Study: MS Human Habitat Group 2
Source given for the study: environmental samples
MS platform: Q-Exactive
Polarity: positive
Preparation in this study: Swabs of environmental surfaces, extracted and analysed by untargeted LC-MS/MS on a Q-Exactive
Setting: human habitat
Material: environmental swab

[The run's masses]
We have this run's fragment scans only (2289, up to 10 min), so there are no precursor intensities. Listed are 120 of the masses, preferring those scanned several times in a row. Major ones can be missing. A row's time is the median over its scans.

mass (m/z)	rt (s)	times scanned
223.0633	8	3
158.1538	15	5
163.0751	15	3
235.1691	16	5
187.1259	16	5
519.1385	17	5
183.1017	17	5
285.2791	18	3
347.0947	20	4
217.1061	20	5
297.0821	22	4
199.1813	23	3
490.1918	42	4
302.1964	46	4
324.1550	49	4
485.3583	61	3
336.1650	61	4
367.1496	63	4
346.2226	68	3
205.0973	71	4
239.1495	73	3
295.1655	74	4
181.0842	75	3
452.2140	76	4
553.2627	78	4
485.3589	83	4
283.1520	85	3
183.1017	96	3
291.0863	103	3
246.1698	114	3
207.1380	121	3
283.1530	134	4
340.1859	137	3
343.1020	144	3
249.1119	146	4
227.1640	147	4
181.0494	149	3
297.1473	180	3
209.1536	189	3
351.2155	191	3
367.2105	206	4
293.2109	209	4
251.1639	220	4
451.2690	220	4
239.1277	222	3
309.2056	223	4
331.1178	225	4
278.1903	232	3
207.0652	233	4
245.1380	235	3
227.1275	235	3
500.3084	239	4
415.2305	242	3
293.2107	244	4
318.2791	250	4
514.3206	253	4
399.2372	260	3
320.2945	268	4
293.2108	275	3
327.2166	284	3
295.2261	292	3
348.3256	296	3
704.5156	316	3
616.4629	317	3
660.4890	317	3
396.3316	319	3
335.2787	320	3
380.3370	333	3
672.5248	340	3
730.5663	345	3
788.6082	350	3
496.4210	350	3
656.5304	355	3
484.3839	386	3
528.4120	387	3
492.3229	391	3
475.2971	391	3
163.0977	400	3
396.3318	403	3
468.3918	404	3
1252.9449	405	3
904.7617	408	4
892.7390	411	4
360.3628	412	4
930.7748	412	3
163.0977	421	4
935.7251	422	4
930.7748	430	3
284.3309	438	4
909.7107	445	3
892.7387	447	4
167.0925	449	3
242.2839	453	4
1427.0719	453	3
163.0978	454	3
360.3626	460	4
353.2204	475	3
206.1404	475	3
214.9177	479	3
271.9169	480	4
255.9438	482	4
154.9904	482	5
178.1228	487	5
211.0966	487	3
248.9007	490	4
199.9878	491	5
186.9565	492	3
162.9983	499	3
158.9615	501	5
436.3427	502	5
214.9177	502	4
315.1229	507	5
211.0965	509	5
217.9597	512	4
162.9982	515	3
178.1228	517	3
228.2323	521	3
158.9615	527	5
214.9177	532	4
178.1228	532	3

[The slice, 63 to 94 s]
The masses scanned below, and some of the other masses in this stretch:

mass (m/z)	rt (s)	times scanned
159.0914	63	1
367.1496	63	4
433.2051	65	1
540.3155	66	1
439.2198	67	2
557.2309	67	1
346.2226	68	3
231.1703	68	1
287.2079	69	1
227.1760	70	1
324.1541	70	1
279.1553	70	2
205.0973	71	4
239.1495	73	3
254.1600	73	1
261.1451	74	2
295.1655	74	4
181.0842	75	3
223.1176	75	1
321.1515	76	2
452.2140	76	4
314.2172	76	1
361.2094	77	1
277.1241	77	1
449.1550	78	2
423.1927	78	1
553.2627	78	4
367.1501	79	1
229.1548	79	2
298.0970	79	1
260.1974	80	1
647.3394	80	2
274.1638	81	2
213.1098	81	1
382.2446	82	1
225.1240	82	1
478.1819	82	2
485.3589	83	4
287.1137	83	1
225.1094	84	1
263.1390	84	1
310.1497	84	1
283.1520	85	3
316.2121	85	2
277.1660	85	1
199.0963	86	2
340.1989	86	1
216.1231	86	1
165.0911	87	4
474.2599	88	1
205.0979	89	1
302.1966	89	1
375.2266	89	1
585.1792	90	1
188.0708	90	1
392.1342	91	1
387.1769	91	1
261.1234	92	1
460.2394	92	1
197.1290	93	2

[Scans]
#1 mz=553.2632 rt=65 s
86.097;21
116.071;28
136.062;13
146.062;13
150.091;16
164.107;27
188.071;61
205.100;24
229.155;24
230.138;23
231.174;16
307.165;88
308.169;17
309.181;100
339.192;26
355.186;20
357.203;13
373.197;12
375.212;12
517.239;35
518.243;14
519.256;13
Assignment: Fragments with one fitting formula: 150.091 C9H12NO+, 116.071 C5H10NO2+, 86.097 C5H12N+. Often a marker: 86.097 (leucine or isoleucine immonium); isomers are possible.

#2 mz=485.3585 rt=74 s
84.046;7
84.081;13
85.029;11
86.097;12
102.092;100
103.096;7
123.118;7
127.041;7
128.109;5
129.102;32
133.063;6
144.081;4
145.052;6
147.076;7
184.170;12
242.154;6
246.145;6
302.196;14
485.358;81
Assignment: Likely formula C26H48N2O6 ([M+H]+, ion C26H49N2O6+).
Annotated peaks: 84.081 C5H10N+; 85.029 C4H5O2+; 86.097 C5H12N+; 102.092 C5H12NO+; 129.102 C6H13N2O+; 144.081 C10H10N+; 147.076 C5H11N2O3+; 184.170 C11H22NO+; 242.154 C16H20NO+; 302.196 C15H28NO5+; 485.358 C26H49N2O6+ (precursor)
Ranked candidates for C26H48N2O6 [M+H]+: CC1(C)CC(OC(=O)CCC(=O)OC2CC(C)(C)N(CCO)C(C)(C)C2)CC(C)(C)N1CCO (0.26); CCON1C(C)(C)CC(OC(=O)CCC(=O)OC2CC(C)(C)N(OCC)C(C)(C)C2)CC1(C)C (0.03); none of these (0.71)

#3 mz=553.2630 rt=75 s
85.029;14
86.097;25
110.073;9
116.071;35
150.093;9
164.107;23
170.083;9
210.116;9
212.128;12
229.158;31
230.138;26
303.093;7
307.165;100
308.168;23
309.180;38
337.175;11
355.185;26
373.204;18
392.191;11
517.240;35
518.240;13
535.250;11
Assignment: Precursor loses C12H20O10 to 229.158. Fragments with one fitting formula: 164.107 C10H14NO+, 116.071 C5H10NO2+, 86.097 C5H12N+, 85.029 C4H5O2+. Often a marker: 86.097 (leucine or isoleucine immonium); isomers are possible.

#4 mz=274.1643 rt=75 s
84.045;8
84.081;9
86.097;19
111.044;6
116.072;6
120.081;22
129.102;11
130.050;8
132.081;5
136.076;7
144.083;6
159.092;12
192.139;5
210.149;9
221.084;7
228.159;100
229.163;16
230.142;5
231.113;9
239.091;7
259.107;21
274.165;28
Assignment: Likely formula C13H23NO5 ([M+H]+, ion C13H24NO5+). Likely class: Carboxylic acids and derivatives.
Annotated peaks: 84.045 C4H6NO+; 84.081 C5H10N+; 86.097 C5H12N+; 111.044 C6H7O2+; 120.081 C8H10N+; 130.050 C5H8NO3+; 132.081 C9H10N+; 136.076 C8H10NO+; 192.139 C12H18NO+; 210.149 C12H20NO2+; 228.159 C12H22NO3+; 274.165 C13H24NO5+ (precursor)

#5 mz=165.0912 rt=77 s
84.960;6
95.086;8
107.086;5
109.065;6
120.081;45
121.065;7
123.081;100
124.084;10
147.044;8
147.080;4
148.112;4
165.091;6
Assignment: Precursor loses C2H2O to 123.081. Fragments with one fitting formula: 123.081 C8H11O+, 121.065 C8H9O+, 120.081 C8H10N+, 109.065 C7H9O+, 107.086 C8H11+, 95.086 C7H11+. Often a marker: 120.081 (phenylalanine immonium); isomers are possible.

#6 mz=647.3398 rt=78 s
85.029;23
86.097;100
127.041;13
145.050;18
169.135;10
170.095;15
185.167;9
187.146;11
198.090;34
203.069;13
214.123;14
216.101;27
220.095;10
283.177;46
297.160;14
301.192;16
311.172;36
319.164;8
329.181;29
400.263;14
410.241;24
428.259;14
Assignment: Fragments with one fitting formula: 86.097 C5H12N+, 85.029 C4H5O2+. Often a marker: 86.097 (leucine or isoleucine immonium); isomers are possible.

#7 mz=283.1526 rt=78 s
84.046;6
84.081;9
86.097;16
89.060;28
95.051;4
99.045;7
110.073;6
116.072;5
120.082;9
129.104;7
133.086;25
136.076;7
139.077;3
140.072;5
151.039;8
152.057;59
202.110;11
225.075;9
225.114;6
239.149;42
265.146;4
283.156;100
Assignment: Fragments with one fitting formula: 136.076 C8H10NO+, 99.045 C5H7O2+, 89.060 C4H9O2+, 86.097 C5H12N+, 84.081 C5H10N+. Often a marker: 89.060 (polyethylene glycol unit), 86.097 (leucine or isoleucine immonium), 84.081 (lysine or pipecolate immonium); isomers are possible.

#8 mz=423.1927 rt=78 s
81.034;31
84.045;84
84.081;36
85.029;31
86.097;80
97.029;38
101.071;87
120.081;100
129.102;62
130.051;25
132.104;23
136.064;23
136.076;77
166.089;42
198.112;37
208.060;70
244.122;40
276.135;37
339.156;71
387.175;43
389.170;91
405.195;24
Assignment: Fragments with one fitting formula: 136.076 C8H10NO+, 129.102 C6H13N2O+, 120.081 C8H10N+, 101.071 C4H9N2O+, 97.029 C5H5O2+, 86.097 C5H12N+, 85.029 C4H5O2+, 84.081 C5H10N+, 84.045 C4H6NO+, 81.034 C5H5O+. Often a marker: 136.076 (tyrosine immonium), 120.081 (phenylalanine immonium), 86.097 (leucine or isoleucine immonium); isomers are possible.

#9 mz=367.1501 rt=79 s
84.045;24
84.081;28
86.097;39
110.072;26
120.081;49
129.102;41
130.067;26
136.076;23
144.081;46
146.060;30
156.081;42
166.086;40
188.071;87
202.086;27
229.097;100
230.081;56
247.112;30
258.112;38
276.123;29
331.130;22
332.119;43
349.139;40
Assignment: Likely formula C17H22N2O7 ([M+H]+, ion C17H23N2O7+). This scan alone may not settle the call.
Annotated peaks: 84.045 C4H6NO+; 84.081 C5H10N+; 86.097 C5H12N+; 120.081 C8H10N+; 129.102 C6H13N2O+; 136.076 C8H10NO+; 144.081 C10H10N+; 146.060 C9H8NO+; 156.081 C11H10N+; 166.086 C9H12NO2+; 188.071 C11H10NO2+; 202.086 C12H12NO2+; 229.097 C13H13N2O2+; 230.081 C13H12NO3+; 258.112 C15H16NO3+; 276.123 C15H18NO4+; 331.130 C17H19N2O5+; 349.139 C17H21N2O6+
Ranked candidates for C17H22N2O7 [M+H]+: 1-beta-D-Glucopyranosyl-L-tryptophan, NC(Cc1cn(C2OC(CO)C(O)C(O)C2O)c2ccccc12)C(=O)O (0.06); Tryptophan 2-C-mannoside, NC(Cc1c(C2OC(CO)C(O)C(O)C2O)[nH]c2ccccc12)C(=O)O (0.04); none of these (0.90)

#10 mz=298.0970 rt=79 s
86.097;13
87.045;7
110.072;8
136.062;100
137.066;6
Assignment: Best structure, with high confidence: 5'-methylthioadenosine, CSCC1OC(n2cnc3c(N)ncnc32)C(O)C1O (C11H15N5O3S, [M+H]+). Likely class: 5'-deoxyribonucleosides.
Annotated peaks: 86.097 C5H12N+; 87.045 C4H7O2+; 110.072 C5H8N3+; 136.062 C5H6N5+ protonated adenine
Ranked candidates for C11H15N5O3S [M+H]+: 5'-methylthioadenosine, CSCC1OC(n2cnc3c(N)ncnc32)C(O)C1O (0.91); none of these (0.09)

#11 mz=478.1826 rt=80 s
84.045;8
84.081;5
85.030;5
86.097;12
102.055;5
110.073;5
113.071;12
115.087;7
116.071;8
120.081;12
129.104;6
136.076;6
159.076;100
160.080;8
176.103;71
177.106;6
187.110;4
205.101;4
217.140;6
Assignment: Fragments with one fitting formula: 159.076 C6H11N2O3+, 136.076 C8H10NO+, 120.081 C8H10N+, 116.071 C5H10NO2+, 115.087 C5H11N2O+, 113.071 C5H9N2O+, 102.055 C4H8NO2+, 86.097 C5H12N+, 84.081 C5H10N+, 84.045 C4H6NO+.

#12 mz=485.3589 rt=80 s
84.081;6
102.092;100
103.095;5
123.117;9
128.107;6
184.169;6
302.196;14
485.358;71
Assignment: Likely CC1(C)CC(OC(=O)CCC(=O)OC2CC(C)(C)N(CCO)C(C)(C)C2)CC(C)(C)N1CCO (C26H48N2O6, [M+H]+). Likely class: Piperidines.
Annotated peaks: 84.081 C5H10N+ tetrahydropyridinium (piperidine type); 102.092 C5H12NO+; 123.117 C9H15+; 128.107 C7H14NO+; 184.169 C11H22NO+ from *C1CC(C)(C)N(CCO)C(C)(C)C1; 302.196 C15H28NO5+ from *OC(=O)CCC(=O)OC1CC(C)(C)N(CCO)C(C)(C)C1; 485.358 C26H49N2O6+ (precursor)
Ranked candidates for C26H48N2O6 [M+H]+: CC1(C)CC(OC(=O)CCC(=O)OC2CC(C)(C)N(CCO)C(C)(C)C2)CC(C)(C)N1CCO (0.72); CCON1C(C)(C)CC(OC(=O)CCC(=O)OC2CC(C)(C)N(OCC)C(C)(C)C2)CC1(C)C (0.04); none of these (0.24)

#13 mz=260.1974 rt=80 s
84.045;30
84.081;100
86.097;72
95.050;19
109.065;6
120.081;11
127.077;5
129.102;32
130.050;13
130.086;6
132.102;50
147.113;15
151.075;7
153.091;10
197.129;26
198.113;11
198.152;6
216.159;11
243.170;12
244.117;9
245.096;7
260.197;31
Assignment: Likely formula C12H25N3O3 ([M+H]+, ion C12H26N3O3+). Likely class: Carboxylic acids and derivatives.
Annotated peaks: 84.045 C4H6NO+; 84.081 C5H10N+; 86.097 C5H12N+; 95.050 C6H7O+; 109.065 C7H9O+; 120.081 C8H10N+; 129.102 C6H13N2O+; 130.050 C5H8NO3+; 130.086 C6H12NO2+; 132.102 C6H14NO2+; 147.113 C6H15N2O2+; 153.091 C9H13O2+; 197.129 C10H17N2O2+; 216.159 C11H22NO3+; 243.170 C12H23N2O3+; 260.197 C12H26N3O3+ (precursor)

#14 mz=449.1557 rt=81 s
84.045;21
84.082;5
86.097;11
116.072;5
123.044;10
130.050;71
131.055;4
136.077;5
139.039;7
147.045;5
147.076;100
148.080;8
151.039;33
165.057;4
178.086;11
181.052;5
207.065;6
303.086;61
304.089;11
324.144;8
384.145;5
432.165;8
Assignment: Likely formula C21H24N2O9 ([M+H]+, ion C21H25N2O9+).
Annotated peaks: 84.045 C4H6NO+; 86.097 C5H12N+; 123.044 C7H7O2+; 130.050 C5H8NO3+; 139.039 C7H7O3+; 147.045 C9H7O2+; 147.076 C5H11N2O3+; 151.039 C8H7O3+; 178.086 C10H12NO2+; 207.065 C11H11O4+; 303.086 C16H15O6+; 324.144 C16H22NO6+
Ranked candidates for C21H24N2O9 [M+H]+: NC(=O)CCC(NCc1c(O)cc(O)c2c1OC(c1ccc(O)c(O)c1)C(O)C2)C(=O)O (in silico) (0.15); none of these (0.85)

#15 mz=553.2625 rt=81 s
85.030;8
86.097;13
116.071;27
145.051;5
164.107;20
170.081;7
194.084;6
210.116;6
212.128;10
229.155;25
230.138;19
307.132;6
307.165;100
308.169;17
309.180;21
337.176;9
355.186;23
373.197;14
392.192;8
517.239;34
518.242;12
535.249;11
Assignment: Fragments with one fitting formula: 116.071 C5H10NO2+, 86.097 C5H12N+.

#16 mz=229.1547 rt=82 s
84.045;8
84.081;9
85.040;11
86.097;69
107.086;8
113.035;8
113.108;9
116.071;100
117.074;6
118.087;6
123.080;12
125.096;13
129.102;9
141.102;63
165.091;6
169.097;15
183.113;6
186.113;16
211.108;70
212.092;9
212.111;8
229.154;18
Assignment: Likely formula C11H20N2O3 ([M+H]+, ion C11H21N2O3+).
Annotated peaks: 84.045 C4H6NO+; 84.081 C5H10N+; 85.040 C3H5N2O+; 86.097 C5H12N+; 107.086 C8H11+; 113.035 C4H5N2O2+; 113.108 C6H13N2+; 116.071 C5H10NO2+; 118.087 C5H12NO2+; 123.080 C8H11O+; 125.096 C8H13O+; 129.102 C6H13N2O+; 141.102 C7H13N2O+; 165.091 C10H13O2+; 169.097 C8H13N2O2+; 183.113 C9H15N2O2+; 186.113 C9H16NO3+; 229.154 C11H21N2O3+ (precursor)

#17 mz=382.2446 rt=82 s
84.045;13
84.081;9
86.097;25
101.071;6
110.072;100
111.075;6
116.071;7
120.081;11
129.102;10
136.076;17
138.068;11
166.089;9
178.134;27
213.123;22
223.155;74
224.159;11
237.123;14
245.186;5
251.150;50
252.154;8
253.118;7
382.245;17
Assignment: Likely formula C18H31N5O4 ([M+H]+, ion C18H32N5O4+). Likely class: Polypeptides.
Annotated peaks: 84.045 C4H6NO+; 84.081 C5H10N+; 86.097 C5H12N+; 101.071 C4H9N2O+; 110.072 C5H8N3+; 116.071 C5H10NO2+; 120.081 C8H10N+; 129.102 C6H13N2O+; 136.076 C8H10NO+; 138.068 C8H10O2+•; 178.134 C10H16N3+; 213.123 C10H17N2O3+; 223.155 C11H19N4O+; 237.123 C12H17N2O3+; 245.186 C12H25N2O3+; 251.150 C12H19N4O2+; 253.118 C12H17N2O4+; 382.245 C18H32N5O4+ (precursor)
Ranked candidates for C18H31N5O4 [M+H]+: CC(C)CC(NC(=O)C(CC(C)C)NC(=O)C(N)Cc1cnc[nH]1)C(=O)O (0.16); CCC(C)C(NC(=O)C(CC(C)C)NC(=O)C(N)Cc1cnc[nH]1)C(=O)O (0.08); CCC(C)C(NC(=O)C(NC(=O)C(N)Cc1cnc[nH]1)C(C)CC)C(=O)O (0.08); CCC(C)C(NC(=O)C(N)Cc1cnc[nH]1)C(=O)NC(CC(C)C)C(=O)O (0.06); none of these (0.62)

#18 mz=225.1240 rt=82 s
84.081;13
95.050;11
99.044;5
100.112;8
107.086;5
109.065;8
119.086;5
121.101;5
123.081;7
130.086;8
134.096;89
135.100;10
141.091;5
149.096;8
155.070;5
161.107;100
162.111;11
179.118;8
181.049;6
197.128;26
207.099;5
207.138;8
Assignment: Likely formula C11H16N2O3 ([M+H]+, ion C11H17N2O3+). Likely class: Carboxylic acids and derivatives.
Annotated peaks: 84.081 C5H10N+; 95.050 C6H7O+; 99.044 C5H7O2+; 100.112 C6H14N+; 107.086 C8H11+; 109.065 C7H9O+; 119.086 C9H11+; 121.101 C9H13+; 123.081 C8H11O+; 130.086 C6H12NO2+; 134.096 C9H12N+; 141.091 C8H13O2+; 149.096 C10H13O+; 155.070 C8H11O3+; 161.107 C10H13N2+; 179.118 C10H15N2O+; 197.128 C10H17N2O2+
Ranked candidates for C11H16N2O3 [M+H]+: 2-amino-6-(2-formylpyrrol-1-yl)hexanoic acid, NC(CCCCn1cccc1C=O)C(=O)O (0.52); none of these (0.48)

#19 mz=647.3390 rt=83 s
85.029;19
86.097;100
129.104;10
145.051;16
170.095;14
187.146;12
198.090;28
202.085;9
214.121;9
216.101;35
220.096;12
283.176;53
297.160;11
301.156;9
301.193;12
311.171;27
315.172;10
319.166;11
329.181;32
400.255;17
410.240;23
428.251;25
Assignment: Fragments with one fitting formula: 86.097 C5H12N+, 85.029 C4H5O2+. Often a marker: 86.097 (leucine or isoleucine immonium); isomers are possible.

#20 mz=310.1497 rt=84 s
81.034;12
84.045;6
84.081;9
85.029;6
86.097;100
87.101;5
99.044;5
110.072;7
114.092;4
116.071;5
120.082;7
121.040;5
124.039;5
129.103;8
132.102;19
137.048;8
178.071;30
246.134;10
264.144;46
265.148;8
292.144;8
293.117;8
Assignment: Likely formula C12H23NO8 ([M+H]+, ion C12H24NO8+). Likely class: Carboxylic acids and derivatives.
Annotated peaks: 81.034 C5H5O+; 84.045 C4H6NO+; 84.081 C5H10N+; 85.029 C4H5O2+; 86.097 C5H12N+; 99.044 C5H7O2+; 114.092 C6H12NO+; 116.071 C5H10NO2+; 124.039 C6H6NO2+; 132.102 C6H14NO2+; 178.071 C6H12NO5+; 246.134 C11H20NO5+; 264.144 C11H22NO6+
Ranked candidates for C12H23NO8 [M+H]+: CCC(C)C(NC(=O)C(O)C(O)C(O)C(O)CO)C(=O)O (in silico) (0.16); CC(C)CC(NC(=O)C(O)C(O)C(O)C(O)CO)C(=O)O (0.12); none of these (0.72)

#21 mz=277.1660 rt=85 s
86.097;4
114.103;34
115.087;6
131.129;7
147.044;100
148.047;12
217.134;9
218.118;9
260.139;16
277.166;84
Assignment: Formula C14H20N4O2, ion [M+H]+. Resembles Coumaroyl agmatine (NC(N)=NCCCCNC(=O)C=Cc1ccc(O)cc1) but not peak for peak; possibly an isomer. Compound class: Phenylpropanoids and polyketides / Cinnamic acids and derivatives.
Annotated peaks: 114.103 C5H12N3+; 115.087 C5H11N2O+; 131.129 C5H15N4+; 147.044 C9H7O2+; 217.134 C13H17N2O+; 218.118 C13H16NO2+; 260.139 C14H18N3O2+; 277.166 C14H21N4O2+ (precursor)

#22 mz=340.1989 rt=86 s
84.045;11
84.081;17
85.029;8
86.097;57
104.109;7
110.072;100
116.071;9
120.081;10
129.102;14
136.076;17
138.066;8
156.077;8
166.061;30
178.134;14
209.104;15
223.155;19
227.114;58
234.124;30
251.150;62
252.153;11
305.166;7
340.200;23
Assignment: [M+H]+ of C15H25N5O4; a weak lead is CCC(C)C(N)C(=O)NC(Cc1cnc[nH]1)C(=O)NC(C)C(=O)O or something close to it. Likely class: Polypeptides.
Annotated peaks: 84.045 C4H6NO+; 84.081 C5H10N+; 85.029 C4H5O2+; 86.097 C5H12N+; 110.072 C5H8N3+; 116.071 C5H10NO2+; 120.081 C8H10N+; 129.102 C6H13N2O+; 136.076 C8H10NO+; 138.066 C6H8N3O+; 156.077 C6H10N3O2+; 166.061 C7H8N3O2+; 178.134 C10H16N3+; 209.104 C9H13N4O2+; 223.155 C11H19N4O+; 227.114 C9H15N4O3+; 234.124 C12H16N3O2+; 251.150 C12H19N4O2+; 340.200 C15H26N5O4+ (precursor)
Ranked candidates for C15H25N5O4 [M+H]+: CCC(C)C(N)C(=O)NC(Cc1cnc[nH]1)C(=O)NC(C)C(=O)O (0.09); CC(C)CC(N)C(=O)NC(Cc1cnc[nH]1)C(=O)NC(C)C(=O)O (0.05); none of these (0.86)

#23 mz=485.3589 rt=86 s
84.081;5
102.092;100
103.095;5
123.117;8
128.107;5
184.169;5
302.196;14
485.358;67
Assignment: Likely CC1(C)CC(OC(=O)CCC(=O)OC2CC(C)(C)N(CCO)C(C)(C)C2)CC(C)(C)N1CCO (C26H48N2O6, [M+H]+). Likely class: Piperidines.
Annotated peaks: 84.081 C5H10N+ tetrahydropyridinium (piperidine type); 102.092 C5H12NO+; 123.117 C9H15+; 128.107 C7H14NO+; 184.169 C11H22NO+ from *C1CC(C)(C)N(CCO)C(C)(C)C1; 302.196 C15H28NO5+ from *OC(=O)CCC(=O)OC1CC(C)(C)N(CCO)C(C)(C)C1; 485.358 C26H49N2O6+ (precursor)
Ranked candidates for C26H48N2O6 [M+H]+: CC1(C)CC(OC(=O)CCC(=O)OC2CC(C)(C)N(CCO)C(C)(C)C2)CC(C)(C)N1CCO (0.72); CCON1C(C)(C)CC(OC(=O)CCC(=O)OC2CC(C)(C)N(OCC)C(C)(C)C2)CC1(C)C (0.04); none of these (0.24)

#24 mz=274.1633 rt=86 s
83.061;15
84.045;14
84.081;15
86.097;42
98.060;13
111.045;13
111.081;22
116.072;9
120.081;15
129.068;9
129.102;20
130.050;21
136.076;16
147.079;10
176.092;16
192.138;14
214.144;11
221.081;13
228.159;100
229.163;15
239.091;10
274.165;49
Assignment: Likely formula C13H23NO5 ([M+H]+, ion C13H24NO5+). Likely class: Carboxylic acids and derivatives.
Annotated peaks: 84.045 C4H6NO+; 84.081 C5H10N+; 86.097 C5H12N+; 98.060 C5H8NO+; 111.045 C6H7O2+; 111.081 C7H11O+; 120.081 C8H10N+; 130.050 C5H8NO3+; 136.076 C8H10NO+; 176.092 C7H14NO4+; 192.138 C12H18NO+; 214.144 C11H20NO3+; 228.159 C12H22NO3+; 274.165 C13H24NO5+ (precursor)

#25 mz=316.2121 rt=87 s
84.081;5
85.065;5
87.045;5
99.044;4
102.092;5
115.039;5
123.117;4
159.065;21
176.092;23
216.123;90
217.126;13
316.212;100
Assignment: [M+H]+ of C16H29NO5; best candidate, uncertain: COC(=O)CCC(=O)OCCN1C(C)(C)CC(O)CC1(C)C.
Annotated peaks: 84.081 C5H10N+; 85.065 C5H9O+; 87.045 C4H7O2+; 99.044 C5H7O2+; 102.092 C5H12NO+; 115.039 C5H7O3+; 123.117 C9H15+; 159.065 C7H11O4+; 176.092 C7H14NO4+; 216.123 C10H18NO4+; 316.212 C16H30NO5+ (precursor)
Ranked candidates for C16H29NO5 [M+H]+: COC(=O)CCC(=O)OCCN1C(C)(C)CC(O)CC1(C)C (0.65); C=C(CC(=O)OC)OOCCN1C(C)(C)CC(O)CC1(C)C (0.06); COC(=O)CCC(=O)OCCN1C(C)(C)CCC(O)C1(C)C (0.03); none of these (0.26)

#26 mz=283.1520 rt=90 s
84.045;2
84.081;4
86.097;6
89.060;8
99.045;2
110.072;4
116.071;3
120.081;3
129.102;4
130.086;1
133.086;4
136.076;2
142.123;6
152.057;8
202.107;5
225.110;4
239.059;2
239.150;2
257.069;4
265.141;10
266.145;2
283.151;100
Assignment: Precursor loses H2O to 265.141. Fragments with one fitting formula: 142.123 C8H16NO+, 136.076 C8H10NO+, 130.086 C6H12NO2+, 129.102 C6H13N2O+, 120.081 C8H10N+, 116.071 C5H10NO2+, 99.045 C5H7O2+, 89.060 C4H9O2+, 86.097 C5H12N+, 84.081 C5H10N+, 84.045 C4H6NO+. Often a marker: 136.076 (tyrosine immonium), 120.081 (phenylalanine immonium), 89.060 (polyethylene glycol unit); isomers are possible.

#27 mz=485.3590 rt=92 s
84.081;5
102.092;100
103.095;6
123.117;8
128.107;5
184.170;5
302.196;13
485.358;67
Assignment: Likely CC1(C)CC(OC(=O)CCC(=O)OC2CC(C)(C)N(CCO)C(C)(C)C2)CC(C)(C)N1CCO (C26H48N2O6, [M+H]+). Likely class: Piperidines.
Annotated peaks: 84.081 C5H10N+ tetrahydropyridinium (piperidine type); 102.092 C5H12NO+; 123.117 C9H15+; 128.107 C7H14NO+; 184.170 C11H22NO+ from *C1CC(C)(C)N(CCO)C(C)(C)C1; 302.196 C15H28NO5+ from *OC(=O)CCC(=O)OC1CC(C)(C)N(CCO)C(C)(C)C1; 485.358 C26H49N2O6+ (precursor)
Ranked candidates for C26H48N2O6 [M+H]+: CC1(C)CC(OC(=O)CCC(=O)OC2CC(C)(C)N(CCO)C(C)(C)C2)CC(C)(C)N1CCO (0.72); CCON1C(C)(C)CC(OC(=O)CCC(=O)OC2CC(C)(C)N(OCC)C(C)(C)C2)CC1(C)C (0.04); none of these (0.24)

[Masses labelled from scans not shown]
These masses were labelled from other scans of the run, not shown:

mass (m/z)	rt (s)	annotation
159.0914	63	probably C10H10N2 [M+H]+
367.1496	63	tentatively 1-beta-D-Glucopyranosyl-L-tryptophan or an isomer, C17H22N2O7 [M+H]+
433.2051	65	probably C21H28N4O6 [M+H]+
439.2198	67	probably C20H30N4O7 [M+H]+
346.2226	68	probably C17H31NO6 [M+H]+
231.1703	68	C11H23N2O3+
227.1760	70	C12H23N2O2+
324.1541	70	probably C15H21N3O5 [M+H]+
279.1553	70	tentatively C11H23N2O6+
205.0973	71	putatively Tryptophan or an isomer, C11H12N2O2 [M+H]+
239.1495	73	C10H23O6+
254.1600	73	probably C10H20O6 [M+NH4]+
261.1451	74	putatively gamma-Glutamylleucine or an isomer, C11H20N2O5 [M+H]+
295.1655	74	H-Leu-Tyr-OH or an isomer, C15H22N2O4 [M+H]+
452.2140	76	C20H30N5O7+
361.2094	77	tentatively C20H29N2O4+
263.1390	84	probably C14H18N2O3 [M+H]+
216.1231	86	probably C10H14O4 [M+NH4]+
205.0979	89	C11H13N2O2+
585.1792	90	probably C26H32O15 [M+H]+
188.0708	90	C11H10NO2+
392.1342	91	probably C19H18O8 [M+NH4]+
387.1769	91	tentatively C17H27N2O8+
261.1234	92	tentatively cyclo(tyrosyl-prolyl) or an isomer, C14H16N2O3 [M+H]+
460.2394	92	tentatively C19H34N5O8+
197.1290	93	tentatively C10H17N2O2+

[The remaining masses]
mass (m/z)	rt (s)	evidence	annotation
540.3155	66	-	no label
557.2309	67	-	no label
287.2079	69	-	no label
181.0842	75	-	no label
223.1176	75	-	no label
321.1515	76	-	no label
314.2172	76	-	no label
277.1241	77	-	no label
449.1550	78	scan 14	probably C21H24N2O9 [M+H]+
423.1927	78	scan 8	no label
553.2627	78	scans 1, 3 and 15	no label
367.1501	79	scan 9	probably C17H22N2O7 [M+H]+
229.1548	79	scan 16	probably C11H20N2O3 [M+H]+
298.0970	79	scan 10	5'-methylthioadenosine, C11H15N5O3S [M+H]+
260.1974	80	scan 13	probably C12H25N3O3 [M+H]+
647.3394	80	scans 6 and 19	no label
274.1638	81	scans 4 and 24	probably C13H23NO5 [M+H]+
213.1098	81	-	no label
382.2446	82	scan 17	probably C18H31N5O4 [M+H]+
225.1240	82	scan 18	probably C11H16N2O3 [M+H]+
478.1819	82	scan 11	no label
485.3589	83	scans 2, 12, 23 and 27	likely CC1(C)CC(OC(=O)CCC(=O)OC2CC(C)(C)N(CCO)C(C)(C)C2)CC(C)(C)N1CCO, C26H48N2O6 [M+H]+, usually a lab contaminant
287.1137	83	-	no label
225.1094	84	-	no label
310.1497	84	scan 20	probably C12H23NO8 [M+H]+
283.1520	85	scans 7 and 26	no label
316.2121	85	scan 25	tentatively COC(=O)CCC(=O)OCCN1C(C)(C)CC(O)CC1(C)C, C16H29NO5 [M+H]+, usually a lab contaminant
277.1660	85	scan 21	tentatively Coumaroyl agmatine or an isomer, C14H20N4O2 [M+H]+
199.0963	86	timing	probably [M+H]+ of the molecule that gives 216.1231 (C10H14O4)
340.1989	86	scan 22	tentatively CCC(C)C(N)C(=O)NC(Cc1cnc[nH]1)C(=O)NC(C)C(=O)O or an isomer, C15H25N5O4 [M+H]+
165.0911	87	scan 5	no label
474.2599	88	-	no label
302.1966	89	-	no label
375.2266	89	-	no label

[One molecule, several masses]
- At 86 s, 2 masses probably come from one molecule, C10H14O4: 216.1231 [M+NH4]+ and 199.0963 [M+H]+.